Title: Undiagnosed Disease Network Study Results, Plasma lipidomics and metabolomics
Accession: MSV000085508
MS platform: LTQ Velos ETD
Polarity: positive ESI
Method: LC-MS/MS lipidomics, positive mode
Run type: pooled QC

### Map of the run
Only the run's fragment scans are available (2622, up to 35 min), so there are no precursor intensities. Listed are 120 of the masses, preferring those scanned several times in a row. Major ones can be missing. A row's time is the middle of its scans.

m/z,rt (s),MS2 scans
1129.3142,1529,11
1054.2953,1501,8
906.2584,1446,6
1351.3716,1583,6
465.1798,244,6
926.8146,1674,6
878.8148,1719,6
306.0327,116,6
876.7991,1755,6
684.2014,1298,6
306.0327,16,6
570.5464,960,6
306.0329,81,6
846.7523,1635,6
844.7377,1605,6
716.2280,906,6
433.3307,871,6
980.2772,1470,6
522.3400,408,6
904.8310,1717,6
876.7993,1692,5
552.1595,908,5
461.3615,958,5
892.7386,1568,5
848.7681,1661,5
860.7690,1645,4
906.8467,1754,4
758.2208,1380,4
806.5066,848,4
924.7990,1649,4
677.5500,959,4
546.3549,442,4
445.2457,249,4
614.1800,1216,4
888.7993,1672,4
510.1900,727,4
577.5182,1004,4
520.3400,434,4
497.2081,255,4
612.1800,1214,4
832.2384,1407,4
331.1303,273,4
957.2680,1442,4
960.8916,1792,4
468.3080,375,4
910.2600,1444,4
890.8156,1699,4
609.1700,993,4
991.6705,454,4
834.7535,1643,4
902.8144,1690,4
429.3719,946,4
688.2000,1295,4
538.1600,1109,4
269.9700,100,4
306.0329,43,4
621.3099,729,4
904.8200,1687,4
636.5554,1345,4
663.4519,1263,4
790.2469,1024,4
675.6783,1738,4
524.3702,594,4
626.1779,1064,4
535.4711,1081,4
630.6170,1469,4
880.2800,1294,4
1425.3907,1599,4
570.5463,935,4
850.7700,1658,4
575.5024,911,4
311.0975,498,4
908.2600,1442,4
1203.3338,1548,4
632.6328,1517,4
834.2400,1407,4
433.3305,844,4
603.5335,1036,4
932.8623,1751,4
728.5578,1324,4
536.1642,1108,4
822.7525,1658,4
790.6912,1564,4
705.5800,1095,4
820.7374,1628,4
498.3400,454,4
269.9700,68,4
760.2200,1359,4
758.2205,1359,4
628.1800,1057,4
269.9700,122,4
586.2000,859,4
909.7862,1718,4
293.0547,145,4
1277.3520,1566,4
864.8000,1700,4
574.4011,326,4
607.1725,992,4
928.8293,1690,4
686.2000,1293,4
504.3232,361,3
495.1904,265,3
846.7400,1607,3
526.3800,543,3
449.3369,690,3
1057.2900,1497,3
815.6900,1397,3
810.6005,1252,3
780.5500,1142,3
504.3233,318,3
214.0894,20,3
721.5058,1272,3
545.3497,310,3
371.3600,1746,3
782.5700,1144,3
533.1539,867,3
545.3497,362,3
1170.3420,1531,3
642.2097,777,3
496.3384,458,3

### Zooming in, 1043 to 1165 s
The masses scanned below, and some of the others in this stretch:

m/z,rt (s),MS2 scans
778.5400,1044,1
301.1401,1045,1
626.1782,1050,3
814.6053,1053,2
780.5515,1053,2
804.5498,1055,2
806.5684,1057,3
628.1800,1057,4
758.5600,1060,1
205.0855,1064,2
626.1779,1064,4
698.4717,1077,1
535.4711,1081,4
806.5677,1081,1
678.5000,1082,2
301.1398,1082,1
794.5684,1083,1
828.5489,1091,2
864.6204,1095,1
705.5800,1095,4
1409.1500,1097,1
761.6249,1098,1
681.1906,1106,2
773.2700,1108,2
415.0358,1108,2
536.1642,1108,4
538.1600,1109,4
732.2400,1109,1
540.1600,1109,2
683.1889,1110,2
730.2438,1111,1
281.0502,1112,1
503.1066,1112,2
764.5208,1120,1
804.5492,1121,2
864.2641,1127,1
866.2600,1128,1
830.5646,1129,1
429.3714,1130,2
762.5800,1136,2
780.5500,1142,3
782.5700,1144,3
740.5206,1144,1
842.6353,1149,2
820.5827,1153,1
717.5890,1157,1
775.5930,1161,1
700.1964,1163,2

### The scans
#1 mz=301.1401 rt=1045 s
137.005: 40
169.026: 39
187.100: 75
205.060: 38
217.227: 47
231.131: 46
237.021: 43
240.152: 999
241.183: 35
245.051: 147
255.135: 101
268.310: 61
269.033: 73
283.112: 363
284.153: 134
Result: Ion formula C16H22NaO4+; adduct and structure open. Another ion of the same compound would help confirm this. Much of the strong signal is not assigned to this ion.

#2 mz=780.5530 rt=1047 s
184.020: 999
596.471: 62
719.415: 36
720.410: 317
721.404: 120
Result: Best ion formula, uncertain: C44H79NO8P+. A better scan would help confirm this.

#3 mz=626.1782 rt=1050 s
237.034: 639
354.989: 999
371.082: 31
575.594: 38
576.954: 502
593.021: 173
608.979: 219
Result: Likely siloxane background ion. A better scan would help confirm this. Estimated probability 0.93.

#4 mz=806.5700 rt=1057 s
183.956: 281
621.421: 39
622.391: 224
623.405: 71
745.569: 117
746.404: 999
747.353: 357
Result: Best ion formula, uncertain: C46H81NO8P+. A better scan would help confirm this. Much of the strong signal is not assigned to this ion.

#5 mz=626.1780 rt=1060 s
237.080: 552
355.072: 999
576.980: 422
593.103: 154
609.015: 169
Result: Likely siloxane background ion. A better scan would help confirm this. Estimated probability 0.93.

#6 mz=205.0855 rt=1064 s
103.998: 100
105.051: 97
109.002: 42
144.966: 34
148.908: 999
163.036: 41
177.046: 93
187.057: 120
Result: Best ion formula, uncertain: C12H13O3+. A better scan would help confirm this. Much of the strong signal is not assigned to this ion.

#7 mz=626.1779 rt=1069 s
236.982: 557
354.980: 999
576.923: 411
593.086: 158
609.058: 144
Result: Likely siloxane background ion. A better scan would help confirm this. Estimated probability 0.93.

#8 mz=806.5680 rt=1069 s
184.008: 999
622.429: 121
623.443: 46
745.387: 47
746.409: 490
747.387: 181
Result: Best ion formula, uncertain: C46H81NO8P+. Estimated probability 0.67.
Peak assignments:
  m/z 623.443 C36H64O6P+

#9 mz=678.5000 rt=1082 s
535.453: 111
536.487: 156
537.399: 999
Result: Best ion formula, uncertain: C44H69ClNO2+. A better scan would help confirm this. Much of the strong signal is not assigned to this ion.

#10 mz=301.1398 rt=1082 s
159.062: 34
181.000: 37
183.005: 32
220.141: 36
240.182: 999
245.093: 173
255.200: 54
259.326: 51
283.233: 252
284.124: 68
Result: Best ion formula, uncertain: C16H22NaO4+. A better scan would help confirm this. Much of the strong signal is not assigned to this ion.

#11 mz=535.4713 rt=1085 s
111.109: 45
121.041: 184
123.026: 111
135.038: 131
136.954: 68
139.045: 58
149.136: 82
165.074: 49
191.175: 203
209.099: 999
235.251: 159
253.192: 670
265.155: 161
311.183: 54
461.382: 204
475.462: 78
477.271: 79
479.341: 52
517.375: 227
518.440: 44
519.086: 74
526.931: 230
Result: Ion formula C34H63O4+; adduct and structure open. A better scan would help confirm this. Much of the strong signal is not assigned to this ion.

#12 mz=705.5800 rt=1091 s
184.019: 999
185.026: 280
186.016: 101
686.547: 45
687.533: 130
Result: Best ion formula, uncertain: C40H82O7P+. A better scan would help confirm this. Much of the strong signal is not assigned to this ion.

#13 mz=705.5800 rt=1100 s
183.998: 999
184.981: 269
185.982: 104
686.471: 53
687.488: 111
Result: Best ion formula, uncertain: C40H82O7P+. A better scan would help confirm this. Much of the strong signal is not assigned to this ion.

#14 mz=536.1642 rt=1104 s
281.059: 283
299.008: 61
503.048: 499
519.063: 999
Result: Likely siloxane background ion. A better scan would help confirm this. Estimated probability 0.93.

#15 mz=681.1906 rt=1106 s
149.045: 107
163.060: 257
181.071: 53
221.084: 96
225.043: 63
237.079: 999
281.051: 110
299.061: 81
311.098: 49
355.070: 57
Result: Formula candidates: C33H33N2O14+ 0.19. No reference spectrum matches.

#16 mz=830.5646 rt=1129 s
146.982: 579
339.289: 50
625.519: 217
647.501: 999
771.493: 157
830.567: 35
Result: C46H82NNaO8P+; most likely C46H82NO8P as [M+Na]+. No structure assigned. Estimated probability 0.78. Class: Glycerophospholipids.
Peak assignments:
  m/z 146.982 C2H5NaO4P+
  m/z 339.289 C21H39O3+
  m/z 771.493 C43H73NaO8P+ loss of C3H9N
  m/z 830.567 precursor

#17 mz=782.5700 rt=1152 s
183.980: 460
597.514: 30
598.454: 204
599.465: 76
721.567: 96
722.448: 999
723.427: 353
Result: Best ion formula, uncertain: C44H81NO8P+. A better scan would help confirm this. Much of the strong signal is not assigned to this ion.

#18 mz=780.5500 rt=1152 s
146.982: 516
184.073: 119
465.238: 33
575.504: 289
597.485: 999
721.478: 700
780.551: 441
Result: C42H80NNaO8P+; most likely C42H80NO8P as [M+Na]+. No structure assigned. Estimated probability 0.83. Class: Glycerophospholipids.
Peak assignments:
  m/z 146.982 C2H5NaO4P+
  m/z 575.504 C37H67O4+
  m/z 721.478 C39H71NaO8P+ loss of C3H9N
  m/z 780.551 precursor

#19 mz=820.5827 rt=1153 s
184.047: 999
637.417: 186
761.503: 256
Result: Best ion formula, uncertain: C47H83NO8P+. A better scan would help confirm this.

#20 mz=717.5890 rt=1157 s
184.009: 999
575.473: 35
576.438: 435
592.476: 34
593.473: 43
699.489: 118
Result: Best ion formula, uncertain: C40H82N2O6P+. A better scan would help confirm this.

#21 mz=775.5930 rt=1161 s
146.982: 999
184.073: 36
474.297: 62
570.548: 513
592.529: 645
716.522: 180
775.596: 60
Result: Best ion formula, uncertain: C42H84N2O8P+. A better scan would help confirm this. Estimated probability 0.79.
Peak assignments:
  m/z 474.297 C24H45NO6P+
  m/z 592.529 C37H70NO4+
  m/z 716.522 C39H75NO8P+ loss of C3H9N
  m/z 775.596 precursor

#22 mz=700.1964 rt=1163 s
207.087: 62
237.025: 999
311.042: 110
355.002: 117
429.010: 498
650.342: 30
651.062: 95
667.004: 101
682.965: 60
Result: Likely siloxane background ion. A better scan would help confirm this. Estimated probability 0.93.

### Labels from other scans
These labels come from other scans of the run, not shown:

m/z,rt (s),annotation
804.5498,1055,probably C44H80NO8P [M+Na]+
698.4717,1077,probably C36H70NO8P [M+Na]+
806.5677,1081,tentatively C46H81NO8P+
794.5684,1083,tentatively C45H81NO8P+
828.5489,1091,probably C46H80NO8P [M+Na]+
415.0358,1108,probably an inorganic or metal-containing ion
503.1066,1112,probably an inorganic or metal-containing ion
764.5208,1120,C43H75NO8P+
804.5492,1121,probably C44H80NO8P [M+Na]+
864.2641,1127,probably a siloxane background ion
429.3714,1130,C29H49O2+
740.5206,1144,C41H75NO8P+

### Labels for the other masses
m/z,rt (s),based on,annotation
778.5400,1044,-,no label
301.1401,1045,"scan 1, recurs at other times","probably C16H22NaO4+ (the spectrum may be mixed) (perhaps background, or a peak's tail)"
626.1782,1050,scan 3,probably a siloxane background ion
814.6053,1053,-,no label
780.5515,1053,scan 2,tentatively C44H79NO8P+
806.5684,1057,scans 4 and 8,tentatively C46H81NO8P+ (the spectrum may be mixed)
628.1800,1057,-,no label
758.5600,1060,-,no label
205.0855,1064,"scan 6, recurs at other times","tentatively C12H13O3+ (the spectrum may be mixed) (perhaps background, or a peak's tail)"
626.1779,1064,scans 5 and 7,probably a siloxane background ion
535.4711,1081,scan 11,probably C34H63O4+ (the spectrum may be mixed)
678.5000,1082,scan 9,tentatively C44H69ClNO2+ (the spectrum may be mixed)
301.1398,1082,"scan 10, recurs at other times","tentatively C16H22NaO4+ (the spectrum may be mixed) (perhaps background, or a peak's tail)"
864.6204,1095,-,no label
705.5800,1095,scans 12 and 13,tentatively C40H82O7P+ (the spectrum may be mixed)
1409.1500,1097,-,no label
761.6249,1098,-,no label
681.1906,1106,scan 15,no label
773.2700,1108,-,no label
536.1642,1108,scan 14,probably a siloxane background ion
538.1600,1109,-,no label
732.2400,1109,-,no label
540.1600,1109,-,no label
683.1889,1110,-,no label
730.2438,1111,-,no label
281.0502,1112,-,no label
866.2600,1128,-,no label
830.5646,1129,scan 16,probably C46H82NO8P [M+Na]+
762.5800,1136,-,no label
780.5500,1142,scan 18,probably C42H80NO8P [M+Na]+
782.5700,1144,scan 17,tentatively C44H81NO8P+ (the spectrum may be mixed)
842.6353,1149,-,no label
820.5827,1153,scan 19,tentatively C47H83NO8P+
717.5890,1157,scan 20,tentatively C40H82N2O6P+
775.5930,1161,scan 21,tentatively C42H84N2O8P+
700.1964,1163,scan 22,probably a siloxane background ion